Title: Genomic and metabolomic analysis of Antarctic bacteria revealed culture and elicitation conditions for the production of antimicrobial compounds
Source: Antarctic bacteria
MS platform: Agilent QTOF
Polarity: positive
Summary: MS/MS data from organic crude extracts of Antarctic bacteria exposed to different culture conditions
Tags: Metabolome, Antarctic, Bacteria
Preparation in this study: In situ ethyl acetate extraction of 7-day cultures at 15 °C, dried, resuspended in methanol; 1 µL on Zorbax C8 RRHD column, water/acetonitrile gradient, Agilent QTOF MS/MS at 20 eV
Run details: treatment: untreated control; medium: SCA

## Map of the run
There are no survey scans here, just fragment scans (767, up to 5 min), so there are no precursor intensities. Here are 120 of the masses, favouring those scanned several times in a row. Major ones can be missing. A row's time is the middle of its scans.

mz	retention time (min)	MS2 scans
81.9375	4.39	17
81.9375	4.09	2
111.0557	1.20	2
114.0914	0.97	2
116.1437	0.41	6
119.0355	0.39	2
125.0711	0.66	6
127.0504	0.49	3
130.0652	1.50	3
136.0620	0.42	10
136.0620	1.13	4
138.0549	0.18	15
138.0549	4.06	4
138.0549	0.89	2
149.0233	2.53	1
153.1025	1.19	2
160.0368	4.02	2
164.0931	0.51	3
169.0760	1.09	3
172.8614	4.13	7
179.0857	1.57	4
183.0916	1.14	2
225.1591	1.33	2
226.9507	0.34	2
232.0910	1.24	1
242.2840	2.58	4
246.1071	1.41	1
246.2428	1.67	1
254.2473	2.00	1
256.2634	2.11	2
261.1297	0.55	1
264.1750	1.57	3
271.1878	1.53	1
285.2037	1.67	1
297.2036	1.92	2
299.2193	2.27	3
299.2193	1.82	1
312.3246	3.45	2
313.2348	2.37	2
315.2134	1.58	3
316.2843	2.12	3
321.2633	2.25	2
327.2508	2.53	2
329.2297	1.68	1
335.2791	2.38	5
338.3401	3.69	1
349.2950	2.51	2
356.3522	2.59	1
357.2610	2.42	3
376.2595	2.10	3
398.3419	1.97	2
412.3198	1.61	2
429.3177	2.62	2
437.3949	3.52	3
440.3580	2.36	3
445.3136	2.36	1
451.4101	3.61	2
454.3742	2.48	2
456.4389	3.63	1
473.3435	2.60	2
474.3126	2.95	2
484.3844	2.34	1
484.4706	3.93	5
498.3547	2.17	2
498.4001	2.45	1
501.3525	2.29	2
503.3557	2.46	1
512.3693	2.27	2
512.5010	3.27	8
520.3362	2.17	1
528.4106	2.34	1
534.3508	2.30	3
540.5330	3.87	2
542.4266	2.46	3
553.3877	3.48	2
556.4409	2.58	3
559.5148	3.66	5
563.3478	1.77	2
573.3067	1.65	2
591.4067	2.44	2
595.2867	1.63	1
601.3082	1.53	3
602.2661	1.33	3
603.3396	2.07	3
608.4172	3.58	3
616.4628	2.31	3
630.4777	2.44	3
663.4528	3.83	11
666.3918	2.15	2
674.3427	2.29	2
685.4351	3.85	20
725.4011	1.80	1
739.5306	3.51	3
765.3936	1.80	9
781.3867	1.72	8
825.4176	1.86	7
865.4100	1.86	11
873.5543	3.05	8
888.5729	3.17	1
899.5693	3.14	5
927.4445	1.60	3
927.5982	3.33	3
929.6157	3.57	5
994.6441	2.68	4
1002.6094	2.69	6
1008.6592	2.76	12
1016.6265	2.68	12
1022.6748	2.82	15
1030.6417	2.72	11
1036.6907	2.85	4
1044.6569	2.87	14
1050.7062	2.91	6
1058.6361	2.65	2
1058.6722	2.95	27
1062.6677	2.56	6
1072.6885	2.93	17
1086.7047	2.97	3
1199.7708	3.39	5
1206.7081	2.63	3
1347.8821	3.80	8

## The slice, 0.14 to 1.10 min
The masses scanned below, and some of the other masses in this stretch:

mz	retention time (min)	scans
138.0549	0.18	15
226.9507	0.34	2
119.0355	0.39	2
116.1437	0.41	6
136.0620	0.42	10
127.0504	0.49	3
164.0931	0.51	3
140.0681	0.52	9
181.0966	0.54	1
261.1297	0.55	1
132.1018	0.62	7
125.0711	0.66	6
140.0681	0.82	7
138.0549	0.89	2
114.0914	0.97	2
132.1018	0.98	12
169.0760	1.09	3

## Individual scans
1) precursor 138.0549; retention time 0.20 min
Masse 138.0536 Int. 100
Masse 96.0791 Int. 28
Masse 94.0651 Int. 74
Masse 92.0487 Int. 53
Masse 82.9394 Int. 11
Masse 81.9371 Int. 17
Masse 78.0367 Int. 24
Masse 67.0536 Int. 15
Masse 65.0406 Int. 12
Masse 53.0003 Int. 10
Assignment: The ion is C7H8NO2+.
Fragment ions:
  m/z 67.0536 C5H7+ loss of C2HNO2
  m/z 92.0487 C6H6N+ loss of CH2O2
  m/z 94.0651 C6H8N+ loss of CO2
  m/z 138.0536 precursor

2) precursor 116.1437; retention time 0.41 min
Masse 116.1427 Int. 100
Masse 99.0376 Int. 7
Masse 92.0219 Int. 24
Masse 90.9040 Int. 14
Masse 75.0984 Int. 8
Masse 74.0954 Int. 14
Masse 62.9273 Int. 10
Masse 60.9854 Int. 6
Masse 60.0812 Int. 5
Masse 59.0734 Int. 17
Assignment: The ion is C7H18N+. This scan alone may not settle the call.

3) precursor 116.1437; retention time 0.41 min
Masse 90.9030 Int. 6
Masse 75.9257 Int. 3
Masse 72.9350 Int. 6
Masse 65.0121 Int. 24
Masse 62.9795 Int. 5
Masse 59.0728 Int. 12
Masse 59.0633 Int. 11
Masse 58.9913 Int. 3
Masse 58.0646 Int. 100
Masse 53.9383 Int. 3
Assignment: Best ion formula, uncertain: C7H18N+. Likely class: Organonitrogen compounds.
Fragment ions:
  m/z 58.0646 C3H8N+ loss of C4H10
Chance of each structure for C7H18N [M]+:
  butyl(trimethyl)azanium, CCCC[N+](C)(C)C (0.21)
  something else (0.79)

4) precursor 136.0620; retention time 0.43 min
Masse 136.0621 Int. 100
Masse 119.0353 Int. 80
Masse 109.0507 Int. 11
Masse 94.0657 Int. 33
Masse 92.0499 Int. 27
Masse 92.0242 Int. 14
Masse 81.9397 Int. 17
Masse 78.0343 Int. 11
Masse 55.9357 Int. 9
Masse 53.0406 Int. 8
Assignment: The ion is C5H6N5+.
Fragment ions:
  m/z 92.0242 C4H2N3+ loss of CH4N2
  m/z 109.0507 C4H5N4+ loss of HCN
  m/z 119.0353 C5H3N4+ loss of NH3
  m/z 136.0621 precursor

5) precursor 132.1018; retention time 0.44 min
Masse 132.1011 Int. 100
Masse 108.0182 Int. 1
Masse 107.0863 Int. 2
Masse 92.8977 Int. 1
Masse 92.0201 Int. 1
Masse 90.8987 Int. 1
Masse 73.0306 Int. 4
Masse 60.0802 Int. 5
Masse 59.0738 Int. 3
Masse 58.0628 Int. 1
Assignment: The ion is C6H14NO2+.

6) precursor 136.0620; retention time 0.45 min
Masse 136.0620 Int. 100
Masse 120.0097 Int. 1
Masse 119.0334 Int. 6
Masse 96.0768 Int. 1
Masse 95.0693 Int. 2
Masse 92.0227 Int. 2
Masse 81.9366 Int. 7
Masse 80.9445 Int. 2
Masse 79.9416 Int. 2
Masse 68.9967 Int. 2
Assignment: The ion is C5H6N5+. This scan alone may not settle the call.

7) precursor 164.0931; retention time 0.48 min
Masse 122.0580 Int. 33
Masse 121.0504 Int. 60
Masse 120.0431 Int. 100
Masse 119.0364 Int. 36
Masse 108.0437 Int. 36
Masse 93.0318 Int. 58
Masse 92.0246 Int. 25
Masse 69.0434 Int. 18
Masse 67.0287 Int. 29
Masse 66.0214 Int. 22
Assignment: C7H9N5, [M+H]+: 6-dimethylaminopurine or an isomer (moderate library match). CN(C)c1ncnc2[nH]cnc12. Compound class: Organoheterocyclic compounds / Imidazopyrimidines.
Fragment ions:
  m/z 67.0287 C3H3N2+ loss of C4H7N3
  m/z 69.0434 C3H5N2+ loss of C4H5N3
  m/z 92.0246 C4H2N3+ loss of C3H8N2
  m/z 119.0364 C5H3N4+ loss of C2H7N
  m/z 121.0504 C5H5N4+ loss of C2H5N

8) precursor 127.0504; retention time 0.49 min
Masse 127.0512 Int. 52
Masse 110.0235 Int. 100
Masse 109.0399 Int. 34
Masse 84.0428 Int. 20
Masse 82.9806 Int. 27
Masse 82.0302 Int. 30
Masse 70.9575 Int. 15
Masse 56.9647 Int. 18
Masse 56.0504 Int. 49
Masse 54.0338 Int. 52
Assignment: Likely Thymine, Cc1cnc(O)nc1O (C5H6N2O2, [M+H]+). Likely class: Diazines. This scan alone may not settle the call.
Fragment ions:
  m/z 54.0338 C3H4N+ loss of C2H3NO2
  m/z 56.0504 C3H6N+ loss of C2HNO2
  m/z 84.0428 C4H6NO+ loss of HNCO
  m/z 109.0399 C5H5N2O+ loss of H2O
  m/z 110.0235 C5H4NO2+ loss of NH3
  m/z 127.0512 precursor
Chance of each structure for C5H6N2O2 [M+H]+:
  Thymine, Cc1cnc(O)nc1O (0.70)
  something else (0.30)

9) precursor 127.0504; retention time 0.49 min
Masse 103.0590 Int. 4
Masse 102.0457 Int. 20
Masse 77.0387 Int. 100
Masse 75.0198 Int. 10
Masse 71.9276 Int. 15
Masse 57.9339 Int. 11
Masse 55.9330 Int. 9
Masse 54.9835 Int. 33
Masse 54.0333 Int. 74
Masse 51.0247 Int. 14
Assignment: Best ion formula, uncertain: C5H7N2O2+. This scan alone may not settle the call. Much of the strong signal is not assigned to this ion.

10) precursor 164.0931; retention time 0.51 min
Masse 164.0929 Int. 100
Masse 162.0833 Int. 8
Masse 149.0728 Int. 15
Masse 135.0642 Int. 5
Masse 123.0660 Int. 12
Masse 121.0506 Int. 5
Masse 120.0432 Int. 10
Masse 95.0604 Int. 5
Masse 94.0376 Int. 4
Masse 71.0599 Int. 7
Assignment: The ion is C7H10N5+.

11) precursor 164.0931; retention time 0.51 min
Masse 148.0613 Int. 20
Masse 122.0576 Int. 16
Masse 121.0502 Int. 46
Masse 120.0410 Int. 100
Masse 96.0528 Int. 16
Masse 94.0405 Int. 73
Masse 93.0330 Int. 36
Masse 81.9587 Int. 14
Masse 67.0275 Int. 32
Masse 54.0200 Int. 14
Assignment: Likely formula C7H9N5 ([M+H]+, ion C7H10N5+).
Fragment ions:
  m/z 67.0275 C3H3N2+ loss of C4H7N3
  m/z 94.0405 C4H4N3+ loss of C3H6N2
  m/z 121.0502 C5H5N4+ loss of C2H5N
  m/z 148.0613 C6H6N5+ loss of CH4
Chance of each structure for C7H9N5 [M+H]+:
  6-dimethylaminopurine, CN(C)c1ncnc2nc[nH]c12 (0.13)
  something else (0.87)

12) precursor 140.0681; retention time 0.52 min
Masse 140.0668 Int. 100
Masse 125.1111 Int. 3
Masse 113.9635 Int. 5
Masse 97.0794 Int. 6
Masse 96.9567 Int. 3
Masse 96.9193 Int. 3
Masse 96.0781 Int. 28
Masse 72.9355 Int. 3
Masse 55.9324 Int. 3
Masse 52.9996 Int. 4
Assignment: Likely formula C5H11NO2 ([M+Na]+, ion C5H11NNaO2+). This scan alone may not settle the call.
Fragment ions:
  m/z 52.9996 CH2NaO+ loss of C4H9NO
  m/z 96.0781 C4H11NNa+ loss of CO2
  m/z 140.0668 precursor

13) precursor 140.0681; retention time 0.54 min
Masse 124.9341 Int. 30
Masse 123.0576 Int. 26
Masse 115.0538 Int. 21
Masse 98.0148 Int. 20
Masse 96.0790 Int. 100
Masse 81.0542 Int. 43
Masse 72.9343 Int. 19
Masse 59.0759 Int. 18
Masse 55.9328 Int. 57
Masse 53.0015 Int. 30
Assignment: Best ion formula, uncertain: C5H11NNaO2+. This scan alone may not settle the call. Much of the strong signal is not assigned to this ion.

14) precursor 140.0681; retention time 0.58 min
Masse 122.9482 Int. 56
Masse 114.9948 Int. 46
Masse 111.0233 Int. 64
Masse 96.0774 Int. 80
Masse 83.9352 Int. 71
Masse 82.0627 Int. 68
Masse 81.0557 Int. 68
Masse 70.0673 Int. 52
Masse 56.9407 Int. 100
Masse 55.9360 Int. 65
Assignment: Best ion formula, uncertain: C5H11NNaO2+. This scan alone may not settle the call. Much of the strong signal is not assigned to this ion.

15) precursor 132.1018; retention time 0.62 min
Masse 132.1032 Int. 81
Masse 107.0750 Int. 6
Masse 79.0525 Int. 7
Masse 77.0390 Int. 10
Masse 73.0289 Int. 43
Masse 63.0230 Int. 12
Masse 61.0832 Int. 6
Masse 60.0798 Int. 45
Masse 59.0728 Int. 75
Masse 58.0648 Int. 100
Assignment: Precursor loses C3H9N to 73.0289. Ranked ion formulas (unconfirmed): C6H14NO2+ 0.66. Assuming C6H14NO2+: assigned product ions: 79.0525 C6H7+, 73.0289 C3H5O2+, 63.0230 C5H3+, 60.0798 C3H10N+, 58.0648 C3H8N+.

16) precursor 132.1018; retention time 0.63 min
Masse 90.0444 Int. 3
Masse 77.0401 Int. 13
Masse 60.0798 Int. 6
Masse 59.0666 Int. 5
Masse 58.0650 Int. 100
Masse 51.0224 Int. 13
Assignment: Likely formula C6H13NO2 ([M+H]+, ion C6H14NO2+).
Fragment ions:
  m/z 51.0224 C4H3+
  m/z 58.0650 C3H8N+ loss of C3H6O2
  m/z 60.0798 C3H10N+ loss of C3H4O2
Chance of each structure:
  Alanine betaine, CC(C(=O)[O-])[N+](C)(C)C as [M+H]+ (0.22)
  (2-methoxy-2-oxoethyl)-trimethylazanium, COC(=O)C[N+](C)(C)C as [M]+ (0.06)
  Beta-alanine betaine, C[N+](C)(C)CCC(=O)[O-] as [M+H]+ (0.05)
  (3-hydroxy-2-oxopropyl)-trimethylazanium, C[N+](C)(C)CC(=O)CO as [M]+ (0.03)
  something else (0.64)

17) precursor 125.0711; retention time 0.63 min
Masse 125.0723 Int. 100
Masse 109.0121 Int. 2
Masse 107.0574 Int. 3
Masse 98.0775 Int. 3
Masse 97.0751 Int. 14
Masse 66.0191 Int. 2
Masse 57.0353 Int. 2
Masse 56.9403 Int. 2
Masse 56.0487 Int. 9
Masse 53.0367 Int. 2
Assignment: Ranked ion formulas (unconfirmed): C6H9N2O+ 0.59. If right, neutral C6H8N2O, [M+H]+. Assuming C6H9N2O+: fragment formulas: 97.0751 C5H9N2+, 56.0487 C3H6N+.

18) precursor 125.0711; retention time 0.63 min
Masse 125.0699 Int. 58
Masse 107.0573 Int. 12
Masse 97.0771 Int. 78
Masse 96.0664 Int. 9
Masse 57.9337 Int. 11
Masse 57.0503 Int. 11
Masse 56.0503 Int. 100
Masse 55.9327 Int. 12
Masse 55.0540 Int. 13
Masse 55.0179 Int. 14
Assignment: Likely formula C6H8N2O ([M+H]+, ion C6H9N2O+). This scan alone may not settle the call.
Fragment ions:
  m/z 55.0179 C3H3O+ loss of C3H6N2
  m/z 55.0540 C4H7+ loss of C2H2N2O
  m/z 56.0503 C3H6N+ loss of C3H3NO
  m/z 97.0771 C5H9N2+ loss of CO
  m/z 125.0699 precursor

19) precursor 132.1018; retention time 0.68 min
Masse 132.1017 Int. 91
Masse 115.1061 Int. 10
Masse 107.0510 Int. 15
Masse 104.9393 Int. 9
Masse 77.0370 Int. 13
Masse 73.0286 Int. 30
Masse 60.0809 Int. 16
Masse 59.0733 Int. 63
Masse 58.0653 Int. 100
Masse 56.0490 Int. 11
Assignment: Likely formula C6H13NO2 ([M+H]+, ion C6H14NO2+).
Fragment ions:
  m/z 56.0490 C3H6N+ loss of C3H8O2
  m/z 58.0653 C3H8N+ loss of C3H6O2
  m/z 60.0809 C3H10N+ loss of C3H4O2
  m/z 73.0286 C3H5O2+ loss of C3H9N
  m/z 132.1017 precursor
Chance of each structure for C6H13NO2 [M+H]+:
  Beta-alanine betaine, C[N+](C)(C)CCC(=O)[O-] (0.55)
  something else (0.45)

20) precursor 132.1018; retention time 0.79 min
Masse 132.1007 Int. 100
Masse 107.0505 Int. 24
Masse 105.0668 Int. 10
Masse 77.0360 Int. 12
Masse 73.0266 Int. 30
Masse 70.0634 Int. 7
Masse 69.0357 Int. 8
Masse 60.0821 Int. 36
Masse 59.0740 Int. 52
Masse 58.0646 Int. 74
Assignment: The ion is C6H14NO2+.
Fragment ions:
  m/z 58.0646 C3H8N+ loss of C3H6O2
  m/z 60.0821 C3H10N+ loss of C3H4O2
  m/z 70.0634 C4H8N+ loss of C2H6O2
  m/z 73.0266 C3H5O2+ loss of C3H9N
  m/z 132.1007 precursor
Chance of each structure:
  (2-hydroxy-3-oxopropyl)-trimethylazanium, C[N+](C)(C)CC(O)C=O as [M]+ (0.18)
  Beta-alanine betaine, C[N+](C)(C)CCC(=O)[O-] as [M+H]+ (0.14)
  something else (0.68)

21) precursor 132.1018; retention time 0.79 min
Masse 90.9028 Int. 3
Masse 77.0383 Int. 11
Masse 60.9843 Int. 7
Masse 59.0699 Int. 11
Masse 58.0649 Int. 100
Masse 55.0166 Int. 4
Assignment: Likely formula C6H13NO2 ([M+H]+, ion C6H14NO2+). This scan alone may not settle the call.
Fragment ions:
  m/z 58.0649 C3H8N+ loss of C3H6O2

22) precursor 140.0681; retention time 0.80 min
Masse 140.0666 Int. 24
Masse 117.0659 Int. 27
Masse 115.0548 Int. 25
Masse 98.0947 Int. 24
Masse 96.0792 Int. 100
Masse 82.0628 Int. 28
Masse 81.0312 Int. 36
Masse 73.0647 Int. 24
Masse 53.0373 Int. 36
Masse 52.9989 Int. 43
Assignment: Best ion formula, uncertain: C5H11NNaO2+. This scan alone may not settle the call.
Fragment ions:
  m/z 52.9989 CH2NaO+ loss of C4H9NO
  m/z 73.0647 C4H9O+ loss of CH2NNaO
  m/z 81.0312 C3H6NaO+ loss of C2H5NO
  m/z 82.0628 C3H9NNa+ loss of C2H2O2
  m/z 96.0792 C4H11NNa+ loss of CO2
  m/z 140.0666 precursor

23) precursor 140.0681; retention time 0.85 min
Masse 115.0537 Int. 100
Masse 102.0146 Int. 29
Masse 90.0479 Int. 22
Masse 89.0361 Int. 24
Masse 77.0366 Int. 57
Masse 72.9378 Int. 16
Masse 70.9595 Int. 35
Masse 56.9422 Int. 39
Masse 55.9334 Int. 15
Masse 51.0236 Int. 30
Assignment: Best ion formula, uncertain: C5H11NNaO2+. This scan alone may not settle the call. Much of the strong signal is not assigned to this ion.

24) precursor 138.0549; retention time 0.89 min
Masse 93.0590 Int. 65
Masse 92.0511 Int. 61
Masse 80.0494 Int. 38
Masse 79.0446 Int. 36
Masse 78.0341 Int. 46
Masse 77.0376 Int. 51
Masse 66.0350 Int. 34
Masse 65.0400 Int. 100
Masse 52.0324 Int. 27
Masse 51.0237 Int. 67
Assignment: Tentatively Trigonelline, C[n+]1cccc(C(=O)[O-])c1 (C7H8NO2, [M]+). Likely class: Pyridines and derivatives. This scan alone may not settle the call.
Fragment ions:
  m/z 51.0237 C4H3+ loss of C3H5NO2
  m/z 65.0400 C5H5+ loss of C2H3NO2
  m/z 66.0350 C4H4N+ loss of C3H4O2
  m/z 77.0376 C6H5+ loss of CH3NO2
  m/z 78.0341 C5H4N+ loss of C2H4O2
  m/z 80.0494 C5H6N+ loss of C2H2O2
Chance of each structure:
  Trigonelline, C[n+]1cccc(C(=O)[O-])c1 as [M]+ (0.54)
  Homarine, C[n+]1ccccc1C(=O)[O-] as [M+H]+ (0.07)
  something else (0.39)

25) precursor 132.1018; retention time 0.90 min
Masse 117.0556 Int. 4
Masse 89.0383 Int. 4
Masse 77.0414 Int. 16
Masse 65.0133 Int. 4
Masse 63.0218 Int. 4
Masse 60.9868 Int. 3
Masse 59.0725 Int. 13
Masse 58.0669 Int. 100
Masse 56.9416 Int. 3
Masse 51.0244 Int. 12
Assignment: The ion is C6H14NO2+. This scan alone may not settle the call. Much of the strong signal is not assigned to this ion.

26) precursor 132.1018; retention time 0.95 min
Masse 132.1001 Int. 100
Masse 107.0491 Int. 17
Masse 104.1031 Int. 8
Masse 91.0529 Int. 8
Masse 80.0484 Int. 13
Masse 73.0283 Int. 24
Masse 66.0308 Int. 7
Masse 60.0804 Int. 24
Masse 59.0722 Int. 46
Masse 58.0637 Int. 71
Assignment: The ion is C6H14NO2+. This scan alone may not settle the call.
Fragment ions:
  m/z 58.0637 C3H8N+ loss of C3H6O2
  m/z 60.0804 C3H10N+ loss of C3H4O2
  m/z 73.0283 C3H5O2+ loss of C3H9N
  m/z 80.0484 C5H6N+
  m/z 132.1001 precursor
Chance of each structure:
  (2-hydroxy-3-oxopropyl)-trimethylazanium, C[N+](C)(C)CC(O)C=O as [M]+ (0.16)
  Beta-alanine betaine, C[N+](C)(C)CCC(=O)[O-] as [M+H]+ (0.07)
  something else (0.77)

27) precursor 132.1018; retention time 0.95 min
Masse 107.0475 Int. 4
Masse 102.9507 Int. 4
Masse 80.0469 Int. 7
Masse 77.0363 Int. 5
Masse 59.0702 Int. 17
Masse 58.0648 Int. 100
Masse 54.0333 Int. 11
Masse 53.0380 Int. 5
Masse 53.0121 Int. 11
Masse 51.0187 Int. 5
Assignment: Likely formula C6H13NO2 ([M+H]+, ion C6H14NO2+).
Fragment ions:
  m/z 53.0380 C4H5+
  m/z 54.0333 C3H4N+
  m/z 58.0648 C3H8N+ loss of C3H6O2

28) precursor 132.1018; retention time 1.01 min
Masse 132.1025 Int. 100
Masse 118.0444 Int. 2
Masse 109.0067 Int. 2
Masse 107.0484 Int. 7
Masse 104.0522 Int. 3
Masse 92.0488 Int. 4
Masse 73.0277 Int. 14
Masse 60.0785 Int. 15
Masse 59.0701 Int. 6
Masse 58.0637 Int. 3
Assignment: The ion is C6H14NO2+. This scan alone may not settle the call.

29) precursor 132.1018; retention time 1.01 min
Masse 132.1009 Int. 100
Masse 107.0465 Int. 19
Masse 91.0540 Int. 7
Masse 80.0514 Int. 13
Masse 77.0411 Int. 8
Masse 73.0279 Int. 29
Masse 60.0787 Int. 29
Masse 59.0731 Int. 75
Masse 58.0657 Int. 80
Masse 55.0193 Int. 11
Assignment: The ion is C6H14NO2+. This scan alone may not settle the call.
Fragment ions:
  m/z 58.0657 C3H8N+ loss of C3H6O2
  m/z 73.0279 C3H5O2+ loss of C3H9N
  m/z 132.1009 precursor

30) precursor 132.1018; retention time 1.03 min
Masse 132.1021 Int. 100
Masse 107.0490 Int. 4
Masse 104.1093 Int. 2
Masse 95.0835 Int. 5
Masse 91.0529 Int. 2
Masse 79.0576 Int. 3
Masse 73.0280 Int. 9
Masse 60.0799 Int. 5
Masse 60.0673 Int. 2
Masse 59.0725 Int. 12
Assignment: Likely formula C6H13NO2 ([M+H]+, ion C6H14NO2+).
Fragment ions:
  m/z 60.0799 C3H10N+ loss of C3H4O2
  m/z 73.0280 C3H5O2+ loss of C3H9N
  m/z 132.1021 precursor

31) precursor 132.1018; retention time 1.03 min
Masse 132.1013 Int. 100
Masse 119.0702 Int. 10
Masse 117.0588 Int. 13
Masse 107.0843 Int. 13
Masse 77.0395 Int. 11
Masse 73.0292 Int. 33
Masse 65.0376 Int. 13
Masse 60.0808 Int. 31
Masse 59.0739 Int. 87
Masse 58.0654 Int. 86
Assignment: Likely formula C6H13NO2 ([M+H]+, ion C6H14NO2+).
Fragment ions:
  m/z 58.0654 C3H8N+ loss of C3H6O2
  m/z 60.0808 C3H10N+ loss of C3H4O2
  m/z 65.0376 C5H5+
  m/z 73.0292 C3H5O2+ loss of C3H9N
  m/z 132.1013 precursor
Chance of each structure for C6H13NO2 [M+H]+:
  Beta-alanine betaine, C[N+](C)(C)CCC(=O)[O-] (0.53)
  something else (0.47)

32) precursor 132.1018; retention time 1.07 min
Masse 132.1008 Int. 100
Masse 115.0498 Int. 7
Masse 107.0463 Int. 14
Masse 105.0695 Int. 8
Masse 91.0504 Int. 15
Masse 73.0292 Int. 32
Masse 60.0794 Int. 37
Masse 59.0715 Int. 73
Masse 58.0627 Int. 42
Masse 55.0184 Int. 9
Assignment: The ion is C6H14NO2+. This scan alone may not settle the call.
Fragment ions:
  m/z 55.0184 C3H3O+
  m/z 60.0794 C3H10N+ loss of C3H4O2
  m/z 73.0292 C3H5O2+ loss of C3H9N
  m/z 132.1008 precursor
Chance of each structure:
  (2-hydroxy-3-oxopropyl)-trimethylazanium, C[N+](C)(C)CC(O)C=O as [M]+ (0.08)
  Beta-alanine betaine, C[N+](C)(C)CCC(=O)[O-] as [M+H]+ (0.07)
  something else (0.85)

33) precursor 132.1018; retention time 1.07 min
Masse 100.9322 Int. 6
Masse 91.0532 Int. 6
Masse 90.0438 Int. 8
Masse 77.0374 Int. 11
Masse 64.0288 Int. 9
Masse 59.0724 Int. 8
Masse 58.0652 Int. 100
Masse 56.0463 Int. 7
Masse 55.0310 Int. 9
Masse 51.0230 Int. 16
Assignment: Likely formula C6H13NO2 ([M+H]+, ion C6H14NO2+). This scan alone may not settle the call.
Fragment ions:
  m/z 51.0230 C4H3+
  m/z 58.0652 C3H8N+ loss of C3H6O2

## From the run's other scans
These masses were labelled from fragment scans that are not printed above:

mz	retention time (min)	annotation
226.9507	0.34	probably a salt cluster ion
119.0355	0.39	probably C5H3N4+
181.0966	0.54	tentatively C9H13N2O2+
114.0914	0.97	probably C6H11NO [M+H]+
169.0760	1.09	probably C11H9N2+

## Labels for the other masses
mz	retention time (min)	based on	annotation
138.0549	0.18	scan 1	C7H8NO2+
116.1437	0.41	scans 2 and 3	probably C7H18N+
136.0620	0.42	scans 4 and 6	C5H6N5+
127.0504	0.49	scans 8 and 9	likely Thymine, C5H6N2O2 [M+H]+
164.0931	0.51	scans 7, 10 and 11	tentatively 6-dimethylaminopurine or an isomer, C7H9N5 [M+H]+
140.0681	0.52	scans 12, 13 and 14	probably C5H11NO2 [M+Na]+
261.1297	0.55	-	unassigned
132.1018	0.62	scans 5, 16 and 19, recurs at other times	probably C6H13NO2 [M+H]+ (perhaps background, or a peak's tail)
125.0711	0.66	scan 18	probably C6H8N2O [M+H]+
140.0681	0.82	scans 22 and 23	tentatively C5H11NNaO2+
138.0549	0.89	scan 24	tentatively Trigonelline, C7H8NO2 [M]+
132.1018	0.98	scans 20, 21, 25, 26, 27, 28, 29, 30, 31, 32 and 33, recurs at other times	probably C6H13NO2 [M+H]+ (perhaps background, or a peak's tail)